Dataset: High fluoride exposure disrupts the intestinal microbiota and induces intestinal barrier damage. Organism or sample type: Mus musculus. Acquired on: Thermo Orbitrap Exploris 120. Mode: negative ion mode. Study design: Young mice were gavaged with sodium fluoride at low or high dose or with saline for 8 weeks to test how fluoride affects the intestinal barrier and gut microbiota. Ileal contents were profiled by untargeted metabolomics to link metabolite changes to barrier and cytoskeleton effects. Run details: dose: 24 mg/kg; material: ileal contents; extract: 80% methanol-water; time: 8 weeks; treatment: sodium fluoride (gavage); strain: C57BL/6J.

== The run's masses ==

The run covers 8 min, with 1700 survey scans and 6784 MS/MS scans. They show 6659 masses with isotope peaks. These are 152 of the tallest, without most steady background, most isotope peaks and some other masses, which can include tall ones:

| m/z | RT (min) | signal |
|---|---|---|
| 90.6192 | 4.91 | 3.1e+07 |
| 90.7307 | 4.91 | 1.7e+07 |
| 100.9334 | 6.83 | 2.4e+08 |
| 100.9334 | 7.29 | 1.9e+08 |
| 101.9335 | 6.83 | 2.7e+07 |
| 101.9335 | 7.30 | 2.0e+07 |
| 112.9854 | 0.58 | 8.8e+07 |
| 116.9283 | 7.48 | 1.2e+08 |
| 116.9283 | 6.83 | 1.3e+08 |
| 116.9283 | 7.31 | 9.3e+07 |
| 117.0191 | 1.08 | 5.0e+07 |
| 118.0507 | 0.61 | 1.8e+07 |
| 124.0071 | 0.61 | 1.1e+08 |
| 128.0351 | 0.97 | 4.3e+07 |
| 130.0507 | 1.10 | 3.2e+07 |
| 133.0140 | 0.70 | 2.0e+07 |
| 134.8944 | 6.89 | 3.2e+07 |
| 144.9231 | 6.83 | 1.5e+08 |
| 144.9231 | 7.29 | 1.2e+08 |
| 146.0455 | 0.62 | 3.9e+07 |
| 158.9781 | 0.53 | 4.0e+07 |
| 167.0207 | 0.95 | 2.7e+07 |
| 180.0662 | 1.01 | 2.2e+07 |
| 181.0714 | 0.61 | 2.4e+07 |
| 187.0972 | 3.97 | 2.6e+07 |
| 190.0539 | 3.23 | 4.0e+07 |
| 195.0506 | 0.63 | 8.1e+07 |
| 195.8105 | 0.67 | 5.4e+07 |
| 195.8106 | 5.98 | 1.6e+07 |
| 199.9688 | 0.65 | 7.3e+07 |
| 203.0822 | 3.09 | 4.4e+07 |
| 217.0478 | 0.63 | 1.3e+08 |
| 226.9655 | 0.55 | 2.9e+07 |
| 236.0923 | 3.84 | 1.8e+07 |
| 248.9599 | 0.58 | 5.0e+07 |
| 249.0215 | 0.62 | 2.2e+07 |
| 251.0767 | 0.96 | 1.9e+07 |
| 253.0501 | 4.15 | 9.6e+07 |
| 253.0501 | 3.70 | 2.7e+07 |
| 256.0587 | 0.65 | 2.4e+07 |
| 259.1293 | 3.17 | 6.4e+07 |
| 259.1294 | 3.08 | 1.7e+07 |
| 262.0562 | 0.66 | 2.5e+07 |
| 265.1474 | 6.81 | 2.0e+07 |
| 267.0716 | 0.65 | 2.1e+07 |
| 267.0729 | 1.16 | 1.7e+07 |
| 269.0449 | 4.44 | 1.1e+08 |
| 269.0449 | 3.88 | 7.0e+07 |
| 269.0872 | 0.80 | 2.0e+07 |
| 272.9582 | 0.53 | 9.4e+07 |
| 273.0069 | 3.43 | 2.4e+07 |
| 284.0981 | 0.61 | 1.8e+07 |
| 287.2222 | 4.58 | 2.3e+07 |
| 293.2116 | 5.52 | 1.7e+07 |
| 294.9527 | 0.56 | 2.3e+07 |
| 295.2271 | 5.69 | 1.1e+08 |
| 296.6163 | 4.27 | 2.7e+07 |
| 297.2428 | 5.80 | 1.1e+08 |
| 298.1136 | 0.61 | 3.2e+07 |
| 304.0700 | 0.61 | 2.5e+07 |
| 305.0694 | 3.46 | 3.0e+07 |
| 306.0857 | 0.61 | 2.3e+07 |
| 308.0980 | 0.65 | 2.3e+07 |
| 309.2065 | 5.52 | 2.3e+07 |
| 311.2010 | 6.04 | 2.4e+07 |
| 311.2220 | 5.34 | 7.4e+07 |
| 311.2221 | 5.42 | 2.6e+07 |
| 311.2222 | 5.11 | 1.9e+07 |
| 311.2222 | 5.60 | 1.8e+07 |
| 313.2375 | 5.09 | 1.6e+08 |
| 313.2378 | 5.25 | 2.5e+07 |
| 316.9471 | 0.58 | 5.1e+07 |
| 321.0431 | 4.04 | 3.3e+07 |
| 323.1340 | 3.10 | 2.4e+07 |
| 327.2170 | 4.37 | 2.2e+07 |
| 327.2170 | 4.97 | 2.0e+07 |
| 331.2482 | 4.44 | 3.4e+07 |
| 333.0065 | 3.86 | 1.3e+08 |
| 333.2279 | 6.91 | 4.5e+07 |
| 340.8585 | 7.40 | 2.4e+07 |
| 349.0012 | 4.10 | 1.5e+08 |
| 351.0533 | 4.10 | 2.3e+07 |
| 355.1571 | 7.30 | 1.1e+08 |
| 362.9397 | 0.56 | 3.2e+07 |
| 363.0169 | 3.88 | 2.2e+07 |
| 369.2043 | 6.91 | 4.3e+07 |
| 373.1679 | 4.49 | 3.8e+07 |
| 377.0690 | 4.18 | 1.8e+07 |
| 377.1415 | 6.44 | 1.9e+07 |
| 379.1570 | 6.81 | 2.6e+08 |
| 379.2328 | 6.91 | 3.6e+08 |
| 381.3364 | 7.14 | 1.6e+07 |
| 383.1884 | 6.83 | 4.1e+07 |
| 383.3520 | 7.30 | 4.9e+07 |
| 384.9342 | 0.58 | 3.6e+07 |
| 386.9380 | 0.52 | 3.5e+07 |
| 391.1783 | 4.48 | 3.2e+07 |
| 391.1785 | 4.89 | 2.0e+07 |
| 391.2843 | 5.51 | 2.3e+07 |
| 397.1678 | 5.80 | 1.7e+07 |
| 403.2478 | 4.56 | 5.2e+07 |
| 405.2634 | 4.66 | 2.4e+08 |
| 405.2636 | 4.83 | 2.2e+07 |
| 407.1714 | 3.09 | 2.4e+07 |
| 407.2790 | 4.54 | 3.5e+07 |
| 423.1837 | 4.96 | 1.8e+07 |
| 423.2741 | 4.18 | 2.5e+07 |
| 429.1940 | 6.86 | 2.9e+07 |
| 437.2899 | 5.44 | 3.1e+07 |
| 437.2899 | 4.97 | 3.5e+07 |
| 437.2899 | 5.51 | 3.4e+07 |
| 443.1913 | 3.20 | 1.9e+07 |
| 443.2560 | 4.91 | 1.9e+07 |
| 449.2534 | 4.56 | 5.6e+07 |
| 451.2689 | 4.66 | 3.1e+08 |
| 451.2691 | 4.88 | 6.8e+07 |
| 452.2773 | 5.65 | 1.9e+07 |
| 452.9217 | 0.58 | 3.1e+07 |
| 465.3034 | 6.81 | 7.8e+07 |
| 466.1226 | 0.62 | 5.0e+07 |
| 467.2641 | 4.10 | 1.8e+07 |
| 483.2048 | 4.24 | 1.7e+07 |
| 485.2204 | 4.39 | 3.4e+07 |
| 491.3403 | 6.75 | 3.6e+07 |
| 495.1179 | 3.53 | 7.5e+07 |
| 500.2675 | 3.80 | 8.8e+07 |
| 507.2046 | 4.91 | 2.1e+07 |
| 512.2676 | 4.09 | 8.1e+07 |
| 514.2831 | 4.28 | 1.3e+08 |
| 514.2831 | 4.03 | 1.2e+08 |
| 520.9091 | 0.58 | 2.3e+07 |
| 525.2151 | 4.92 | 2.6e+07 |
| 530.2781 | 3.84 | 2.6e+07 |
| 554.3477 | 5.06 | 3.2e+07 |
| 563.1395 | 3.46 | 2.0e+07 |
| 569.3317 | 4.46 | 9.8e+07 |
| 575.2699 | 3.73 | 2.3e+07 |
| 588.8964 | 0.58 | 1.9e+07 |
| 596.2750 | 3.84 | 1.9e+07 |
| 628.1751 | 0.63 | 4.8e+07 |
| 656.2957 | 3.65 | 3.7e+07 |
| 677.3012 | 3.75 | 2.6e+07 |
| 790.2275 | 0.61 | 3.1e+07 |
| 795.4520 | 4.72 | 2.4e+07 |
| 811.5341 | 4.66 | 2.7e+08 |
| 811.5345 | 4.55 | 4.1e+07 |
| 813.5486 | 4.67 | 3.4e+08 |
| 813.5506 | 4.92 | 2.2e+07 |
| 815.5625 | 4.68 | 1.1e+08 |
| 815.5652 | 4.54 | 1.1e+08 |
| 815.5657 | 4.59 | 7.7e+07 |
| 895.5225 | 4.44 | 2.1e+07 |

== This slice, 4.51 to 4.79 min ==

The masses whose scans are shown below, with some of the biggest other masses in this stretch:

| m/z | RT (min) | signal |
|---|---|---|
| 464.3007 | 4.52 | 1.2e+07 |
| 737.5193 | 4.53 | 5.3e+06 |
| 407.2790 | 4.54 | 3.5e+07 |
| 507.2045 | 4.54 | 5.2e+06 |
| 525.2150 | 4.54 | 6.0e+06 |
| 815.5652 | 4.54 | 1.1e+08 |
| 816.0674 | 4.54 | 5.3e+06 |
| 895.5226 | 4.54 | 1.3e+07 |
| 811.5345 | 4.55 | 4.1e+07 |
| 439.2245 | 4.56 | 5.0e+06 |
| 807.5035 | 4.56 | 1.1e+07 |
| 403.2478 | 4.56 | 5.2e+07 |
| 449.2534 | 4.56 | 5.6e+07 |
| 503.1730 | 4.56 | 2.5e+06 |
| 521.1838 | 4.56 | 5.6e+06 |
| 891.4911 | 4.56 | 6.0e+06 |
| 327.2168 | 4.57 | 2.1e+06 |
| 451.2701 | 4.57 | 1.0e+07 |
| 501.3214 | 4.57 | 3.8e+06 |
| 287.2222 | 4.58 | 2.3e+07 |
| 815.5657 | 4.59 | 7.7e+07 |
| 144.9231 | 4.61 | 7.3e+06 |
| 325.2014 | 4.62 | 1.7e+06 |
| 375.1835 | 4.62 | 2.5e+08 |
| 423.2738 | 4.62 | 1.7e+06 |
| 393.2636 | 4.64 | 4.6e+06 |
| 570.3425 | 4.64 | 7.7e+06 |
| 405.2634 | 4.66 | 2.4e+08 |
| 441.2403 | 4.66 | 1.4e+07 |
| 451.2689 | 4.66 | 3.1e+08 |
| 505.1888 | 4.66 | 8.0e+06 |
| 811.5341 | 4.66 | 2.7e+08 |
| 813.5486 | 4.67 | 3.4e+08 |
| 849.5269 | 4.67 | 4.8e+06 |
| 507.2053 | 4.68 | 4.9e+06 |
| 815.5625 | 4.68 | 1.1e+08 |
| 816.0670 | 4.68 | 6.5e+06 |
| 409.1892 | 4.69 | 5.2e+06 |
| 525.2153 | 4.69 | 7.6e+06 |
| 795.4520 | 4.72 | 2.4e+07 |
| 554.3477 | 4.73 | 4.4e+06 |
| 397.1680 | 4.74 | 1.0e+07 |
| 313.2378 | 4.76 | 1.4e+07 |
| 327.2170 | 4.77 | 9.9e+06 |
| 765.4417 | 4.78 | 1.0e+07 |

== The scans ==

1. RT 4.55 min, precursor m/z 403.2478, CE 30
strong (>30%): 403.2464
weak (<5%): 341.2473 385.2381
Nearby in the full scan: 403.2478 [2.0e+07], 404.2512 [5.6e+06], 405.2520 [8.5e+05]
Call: C24H35O5-; most likely C24H36O5 as [M-H]-. No structure assigned.
Ranked candidates for C24H36O5 [M-H]-: 7alpha,12alpha-dihydroxy-3-oxochol-4-en-24-oate, CC(CCC(=O)O)C1CCC2C3C(O)CC4=CC(=O)CCC4(C)C3CC(O)C12C: 10%; C=C1C(=CC=C2CCCC3(C)C2CCC3C(C)CC(O)C(=O)O)CC(O)CC1O: 10%; 3alpha,11-Dihydroxy-12-oxo-5beta-chol-9(11)-en-24-oic Acid, CC(CCC(=O)O)C1CCC2C3CCC4CC(O)CCC4(C)C3=C(O)C(=O)C12C: 8%; CC(CCC(=O)O)C1CC(=O)C2=C3CCC4CC(O)CCC4(C)C3CC(O)C21C: 7%; 3alpha-Hydroxy-1,7-dioxo-5beta-cholan-24-oic Acid, CC(CCC(=O)O)C1CCC2C3C(=O)CC4CC(O)CC(=O)C4(C)C3CCC12C: 5%; not listed: 60%
Peak assignments: 341.2473 C23H33O2- (loss of CH2O3); 385.2381 C24H33O4- (loss of H2O); 403.2464 C24H35O5- precursor

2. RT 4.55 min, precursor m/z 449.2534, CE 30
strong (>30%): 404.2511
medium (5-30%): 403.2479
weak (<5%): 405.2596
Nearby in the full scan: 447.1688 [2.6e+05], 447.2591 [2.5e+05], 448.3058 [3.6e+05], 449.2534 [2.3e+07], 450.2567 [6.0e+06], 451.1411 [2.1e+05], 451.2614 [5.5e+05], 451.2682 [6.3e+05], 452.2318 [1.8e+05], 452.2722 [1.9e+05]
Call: Elutes with scan 1, and together they fit one molecule, C24H36O5, as [M-H]- there and [M+HCOO]- here. So this ion is probably C25H37O7-.

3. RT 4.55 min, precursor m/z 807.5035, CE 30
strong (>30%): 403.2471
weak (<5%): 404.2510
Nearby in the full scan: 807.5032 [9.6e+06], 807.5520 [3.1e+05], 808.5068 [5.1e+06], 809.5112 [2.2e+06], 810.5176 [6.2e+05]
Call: Comes out with scan 1, and the two masses fit one molecule, C24H36O5, as [M-H]- there and [2M-H]- here. That would make the ion C48H71O10-.
Peak assignments: 403.2471 C24H35O5-

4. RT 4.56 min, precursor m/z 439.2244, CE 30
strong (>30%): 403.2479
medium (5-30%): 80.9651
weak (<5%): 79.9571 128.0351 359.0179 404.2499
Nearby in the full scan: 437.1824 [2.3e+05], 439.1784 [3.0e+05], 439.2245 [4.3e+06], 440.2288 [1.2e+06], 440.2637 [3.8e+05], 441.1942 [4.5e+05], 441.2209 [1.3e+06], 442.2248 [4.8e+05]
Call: Elutes with scan 1, and together they fit one molecule, C24H36O5, as [M-H]- there and [M+Cl]- here. That would make the ion C24H36ClO5-.
Peak assignments: 403.2479 C24H35O5- (loss of HCl)

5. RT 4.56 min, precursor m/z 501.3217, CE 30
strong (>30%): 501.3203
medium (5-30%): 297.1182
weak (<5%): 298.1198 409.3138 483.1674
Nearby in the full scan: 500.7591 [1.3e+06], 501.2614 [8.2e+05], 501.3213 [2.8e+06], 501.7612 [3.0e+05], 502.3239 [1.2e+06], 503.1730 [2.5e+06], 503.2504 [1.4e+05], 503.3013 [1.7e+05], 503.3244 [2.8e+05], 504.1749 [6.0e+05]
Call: Ion formula probably C30H45O6-. A better scan would help confirm this.

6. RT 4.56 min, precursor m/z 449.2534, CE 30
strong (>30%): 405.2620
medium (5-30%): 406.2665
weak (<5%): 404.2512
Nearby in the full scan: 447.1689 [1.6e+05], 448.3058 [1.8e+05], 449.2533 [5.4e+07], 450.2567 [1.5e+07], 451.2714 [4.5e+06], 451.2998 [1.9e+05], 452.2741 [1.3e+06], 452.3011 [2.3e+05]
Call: Comes out with scan 1, and together they fit one molecule, C24H36O5, as [M-H]- there and [M+HCOO]- here. So this ion is probably C25H37O7-.

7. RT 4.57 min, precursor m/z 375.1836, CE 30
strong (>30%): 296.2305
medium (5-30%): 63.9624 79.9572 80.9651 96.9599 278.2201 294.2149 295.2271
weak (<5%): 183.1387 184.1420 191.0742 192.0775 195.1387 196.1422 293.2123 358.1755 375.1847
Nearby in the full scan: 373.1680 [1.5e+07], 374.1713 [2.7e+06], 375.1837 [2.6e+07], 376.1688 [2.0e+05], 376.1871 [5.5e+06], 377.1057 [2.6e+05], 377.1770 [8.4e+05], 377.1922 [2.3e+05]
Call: Ion formula probably C18H31O6S-. This ion alone may not settle the call. Much of the strong signal is not assigned to this ion.

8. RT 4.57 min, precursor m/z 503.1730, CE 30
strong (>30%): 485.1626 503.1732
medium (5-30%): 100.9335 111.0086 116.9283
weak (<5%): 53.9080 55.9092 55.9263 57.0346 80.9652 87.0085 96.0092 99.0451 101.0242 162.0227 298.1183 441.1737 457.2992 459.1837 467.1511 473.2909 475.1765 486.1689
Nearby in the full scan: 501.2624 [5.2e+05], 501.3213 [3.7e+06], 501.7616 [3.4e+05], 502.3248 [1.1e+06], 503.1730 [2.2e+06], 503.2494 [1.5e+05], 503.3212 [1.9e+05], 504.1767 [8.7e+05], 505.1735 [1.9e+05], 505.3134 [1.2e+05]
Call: Neutral losses: H2O to 485.1626. By mass alone: 111.0086 C5H3O3-.

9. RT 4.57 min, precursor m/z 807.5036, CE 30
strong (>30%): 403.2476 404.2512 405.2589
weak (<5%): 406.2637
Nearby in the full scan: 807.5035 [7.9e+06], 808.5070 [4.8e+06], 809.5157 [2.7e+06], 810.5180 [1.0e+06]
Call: Comes out with scan 1, and together they fit one molecule, C24H36O5, as [M-H]- there and [2M-H]- here. So this ion is probably C48H71O10-.
Peak assignments: 403.2476 C24H35O5-; 405.2589 C31H33-

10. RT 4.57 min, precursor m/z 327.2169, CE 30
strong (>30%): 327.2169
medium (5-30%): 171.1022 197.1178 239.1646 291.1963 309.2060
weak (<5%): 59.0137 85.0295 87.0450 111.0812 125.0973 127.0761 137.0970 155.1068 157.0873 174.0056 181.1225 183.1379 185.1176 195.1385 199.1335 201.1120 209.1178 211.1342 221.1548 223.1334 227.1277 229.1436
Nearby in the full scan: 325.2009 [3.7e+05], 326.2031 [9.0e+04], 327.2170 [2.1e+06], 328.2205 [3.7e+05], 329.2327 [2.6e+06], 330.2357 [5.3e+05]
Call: The ion is C18H31O5-.
Peak assignments: 85.0295 C4H5O2-; 87.0450 C4H7O2-; 111.0812 C7H11O-; 125.0973 C8H13O-; 137.0970 C9H13O- (loss of C9H18O4); 157.0873 C8H13O3- (loss of C10H18O2); 171.1022 C9H15O3- (loss of C9H16O2); 183.1379 C11H19O2- (loss of C7H12O3); 185.1176 C10H17O3- (loss of C8H14O2); 195.1385 C12H19O2- (loss of C6H12O3); 197.1178 C11H17O3- (loss of C7H14O2); 199.1335 C11H19O3- (loss of C7H12O2); 201.1120 C10H17O4- (loss of C8H14O); 209.1178 C12H17O3- (loss of C6H14O2); 211.1342 C12H19O3- (loss of C6H12O2); 221.1548 C14H21O2- (loss of C4H10O3); 223.1334 C13H19O3- (loss of C5H12O2); 229.1436 C12H21O4- (loss of C6H10O); 239.1646 C14H23O3- (loss of C4H8O2); 291.1963 C18H27O3- (loss of 2 H2O); 309.2060 C18H29O4- (loss of H2O); 327.2169 C18H31O5- precursor

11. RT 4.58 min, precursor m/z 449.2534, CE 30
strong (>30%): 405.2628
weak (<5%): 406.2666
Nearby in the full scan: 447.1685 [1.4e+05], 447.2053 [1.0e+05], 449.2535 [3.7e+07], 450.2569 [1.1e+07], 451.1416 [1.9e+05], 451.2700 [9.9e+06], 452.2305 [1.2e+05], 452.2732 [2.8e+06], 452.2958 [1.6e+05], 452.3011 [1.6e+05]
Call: Appears at about the same time as scan 1, and the two masses fit one molecule, C24H36O5, as [M-H]- there and [M+HCOO]- here. That would make the ion C25H37O7-.
Peak assignments: 405.2628 C24H37O5- (loss of CO2)

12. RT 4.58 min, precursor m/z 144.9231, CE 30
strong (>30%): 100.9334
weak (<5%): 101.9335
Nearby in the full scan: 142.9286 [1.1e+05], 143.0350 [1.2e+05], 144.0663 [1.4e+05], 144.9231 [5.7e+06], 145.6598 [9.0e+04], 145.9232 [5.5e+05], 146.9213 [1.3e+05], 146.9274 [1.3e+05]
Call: Reads as inorganic or metal-containing ion. A better scan would help confirm this.

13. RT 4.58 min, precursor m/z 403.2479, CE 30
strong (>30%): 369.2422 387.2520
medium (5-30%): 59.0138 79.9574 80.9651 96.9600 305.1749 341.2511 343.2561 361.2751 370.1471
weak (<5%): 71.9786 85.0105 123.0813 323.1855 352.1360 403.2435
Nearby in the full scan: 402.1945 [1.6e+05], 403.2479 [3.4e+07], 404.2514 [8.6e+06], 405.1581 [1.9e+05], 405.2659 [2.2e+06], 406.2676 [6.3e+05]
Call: The ion is C24H35O5-. This ion alone may not settle the call.

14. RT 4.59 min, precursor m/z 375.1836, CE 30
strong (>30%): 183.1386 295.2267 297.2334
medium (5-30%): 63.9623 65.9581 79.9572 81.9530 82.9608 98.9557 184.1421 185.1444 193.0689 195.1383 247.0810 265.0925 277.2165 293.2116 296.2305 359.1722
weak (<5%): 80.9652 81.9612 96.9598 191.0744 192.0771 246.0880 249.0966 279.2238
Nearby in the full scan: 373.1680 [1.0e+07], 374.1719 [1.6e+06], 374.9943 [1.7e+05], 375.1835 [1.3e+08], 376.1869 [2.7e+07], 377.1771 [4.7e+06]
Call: Ion formula probably C18H31O6S-. This ion alone may not settle the call.
Peak assignments: 96.9598 HO4S-; 183.1386 C11H19O2- (loss of C7H12O4S); 193.0689 C11H13OS-; 195.1383 C12H19O2- (loss of C6H12O4S); 277.2165 C18H29O2- (loss of H2O4S); 293.2116 C18H29O3- (loss of H2O3S); 295.2267 C18H31O3- (loss of SO3)

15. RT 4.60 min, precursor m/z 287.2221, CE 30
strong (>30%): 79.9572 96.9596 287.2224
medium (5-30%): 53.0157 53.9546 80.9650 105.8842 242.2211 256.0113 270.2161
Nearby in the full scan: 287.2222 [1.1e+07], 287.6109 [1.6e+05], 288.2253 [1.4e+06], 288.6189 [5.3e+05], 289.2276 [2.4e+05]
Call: The ion is C16H31O4-. A better scan would help confirm this. Much of the strong signal is not assigned to this ion.

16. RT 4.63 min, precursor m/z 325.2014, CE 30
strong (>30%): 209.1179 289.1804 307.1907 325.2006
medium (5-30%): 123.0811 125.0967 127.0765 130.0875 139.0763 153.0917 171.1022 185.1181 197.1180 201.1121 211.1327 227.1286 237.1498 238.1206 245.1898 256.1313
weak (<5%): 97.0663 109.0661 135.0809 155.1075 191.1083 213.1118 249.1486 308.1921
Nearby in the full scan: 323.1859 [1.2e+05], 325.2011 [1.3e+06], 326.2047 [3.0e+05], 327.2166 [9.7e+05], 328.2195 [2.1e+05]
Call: The ion is C18H29O5-.
Peak assignments: 97.0663 C6H9O-; 109.0661 C7H9O-; 123.0811 C8H11O-; 125.0967 C8H13O-; 127.0765 C7H11O2- (loss of C11H18O3); 135.0809 C9H11O- (loss of C9H18O4); 139.0763 C8H11O2- (loss of C10H18O3); 153.0917 C9H13O2- (loss of C9H16O3); 155.1075 C9H15O2- (loss of C9H14O3); 171.1022 C9H15O3- (loss of C9H14O2); 185.1181 C10H17O3- (loss of C8H12O2); 191.1083 C12H15O2- (loss of C6H14O3); 197.1180 C11H17O3- (loss of C7H12O2); 201.1121 C10H17O4- (loss of C8H12O); 209.1179 C12H17O3- (loss of C6H12O2); 211.1327 C12H19O3- (loss of C6H10O2); 227.1286 C12H19O4- (loss of C6H10O); 237.1498 C14H21O3- (loss of C4H8O2); 245.1898 C17H25O- (loss of CH4O4); 256.1313 C13H20O5-•; 289.1804 C18H25O3- (loss of 2 H2O); 307.1907 C18H27O4- (loss of H2O); 325.2006 C18H29O5- precursor

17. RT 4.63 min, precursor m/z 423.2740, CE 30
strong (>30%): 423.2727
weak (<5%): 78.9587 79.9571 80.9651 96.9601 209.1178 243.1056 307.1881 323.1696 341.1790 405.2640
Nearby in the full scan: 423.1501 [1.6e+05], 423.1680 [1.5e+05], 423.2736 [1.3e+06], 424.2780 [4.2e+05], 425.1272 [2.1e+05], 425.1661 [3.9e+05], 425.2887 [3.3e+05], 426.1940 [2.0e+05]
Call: Ion formula probably C24H39O6-.

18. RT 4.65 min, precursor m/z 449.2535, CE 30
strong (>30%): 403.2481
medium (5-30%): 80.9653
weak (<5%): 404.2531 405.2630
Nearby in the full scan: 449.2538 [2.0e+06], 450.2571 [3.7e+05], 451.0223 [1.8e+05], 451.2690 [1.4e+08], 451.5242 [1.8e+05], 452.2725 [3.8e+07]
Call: Elutes with scan 1, and the two masses fit one molecule, C24H36O5, as [M-H]- there and [M+HCOO]- here. That would make the ion C25H37O7-.
Peak assignments: 403.2481 C24H35O5- (loss of CH2O2)

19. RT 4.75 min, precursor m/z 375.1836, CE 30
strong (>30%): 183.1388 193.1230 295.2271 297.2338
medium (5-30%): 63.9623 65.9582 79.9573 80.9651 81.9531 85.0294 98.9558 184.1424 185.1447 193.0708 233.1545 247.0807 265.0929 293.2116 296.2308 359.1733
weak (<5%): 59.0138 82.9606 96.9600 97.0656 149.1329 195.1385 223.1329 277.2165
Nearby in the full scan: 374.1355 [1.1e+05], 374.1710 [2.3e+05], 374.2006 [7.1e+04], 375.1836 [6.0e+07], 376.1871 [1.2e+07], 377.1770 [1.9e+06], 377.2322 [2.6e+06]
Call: Formula candidates: C18H31O6S- 0.20. Neutral losses: SO3 to 295.2271. By mass alone: 85.0294 C4H5O2-.

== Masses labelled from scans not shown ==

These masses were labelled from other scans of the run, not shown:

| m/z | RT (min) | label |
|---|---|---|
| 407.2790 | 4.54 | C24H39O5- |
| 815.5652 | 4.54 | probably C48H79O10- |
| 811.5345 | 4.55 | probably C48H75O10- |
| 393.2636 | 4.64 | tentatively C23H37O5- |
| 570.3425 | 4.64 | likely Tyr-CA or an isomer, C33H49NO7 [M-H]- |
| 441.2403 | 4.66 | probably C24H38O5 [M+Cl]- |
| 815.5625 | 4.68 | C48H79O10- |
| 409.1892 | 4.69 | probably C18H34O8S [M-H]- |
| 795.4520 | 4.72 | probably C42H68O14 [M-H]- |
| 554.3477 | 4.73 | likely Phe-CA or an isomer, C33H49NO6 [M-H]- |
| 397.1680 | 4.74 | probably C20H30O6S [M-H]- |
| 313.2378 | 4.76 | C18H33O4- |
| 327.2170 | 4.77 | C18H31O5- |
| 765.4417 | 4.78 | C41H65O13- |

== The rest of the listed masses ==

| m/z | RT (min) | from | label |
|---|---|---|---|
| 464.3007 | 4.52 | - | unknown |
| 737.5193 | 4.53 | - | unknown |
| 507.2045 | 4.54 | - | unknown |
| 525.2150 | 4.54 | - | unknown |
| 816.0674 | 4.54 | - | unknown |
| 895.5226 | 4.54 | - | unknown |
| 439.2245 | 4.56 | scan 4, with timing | probably [M+Cl]- of the molecule that gives 403.2478 (C24H36O5) |
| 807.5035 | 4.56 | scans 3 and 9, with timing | probably [2M-H]- of the molecule that gives 403.2478 (C24H36O5) |
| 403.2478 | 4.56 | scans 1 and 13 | probably C24H36O5 [M-H]- |
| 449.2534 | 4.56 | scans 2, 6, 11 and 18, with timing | probably [M+HCOO]- of the molecule that gives 403.2478 (C24H36O5) |
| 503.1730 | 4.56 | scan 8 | unknown |
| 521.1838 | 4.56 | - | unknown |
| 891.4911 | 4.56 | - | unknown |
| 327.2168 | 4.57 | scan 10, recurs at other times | C18H31O5- (perhaps background, or a peak's tail) |
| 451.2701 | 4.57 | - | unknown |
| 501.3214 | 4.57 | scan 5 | tentatively C30H45O6- |
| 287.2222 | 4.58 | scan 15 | probably C16H31O4- (the spectrum may be mixed) |
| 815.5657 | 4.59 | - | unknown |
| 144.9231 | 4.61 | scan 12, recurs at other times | probably an inorganic or metal-containing ion (perhaps background, or a peak's tail) |
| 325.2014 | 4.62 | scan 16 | C18H29O5- |
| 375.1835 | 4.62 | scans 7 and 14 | tentatively C18H31O6S- (the spectrum may be mixed) |
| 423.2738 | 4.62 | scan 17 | tentatively C24H39O6- |
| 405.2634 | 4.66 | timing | probably [M-H]- of the molecule that gives 441.2403 (C24H38O5) |
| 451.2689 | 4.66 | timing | probably [M+HCOO]- of the molecule that gives 441.2403 (C24H38O5) |
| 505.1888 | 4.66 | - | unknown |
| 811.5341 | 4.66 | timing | probably [2M-H]- of the molecule that gives 441.2403 (C24H38O5) |
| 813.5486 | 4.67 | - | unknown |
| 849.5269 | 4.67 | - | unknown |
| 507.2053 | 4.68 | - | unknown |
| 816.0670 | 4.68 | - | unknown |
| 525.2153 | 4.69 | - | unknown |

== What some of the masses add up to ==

- At 4.56 min, 4 masses probably come from one molecule, C24H36O5: 403.2478 [M-H]-, 449.2534 [M+HCOO]-, 439.2245 [M+Cl]- and 807.5035 [2M-H]-.
- At 4.66 min, 4 masses probably come from one molecule, C24H38O5: 441.2403 [M+Cl]-, 405.2634 [M-H]-, 451.2689 [M+HCOO]- and 811.5341 [2M-H]-.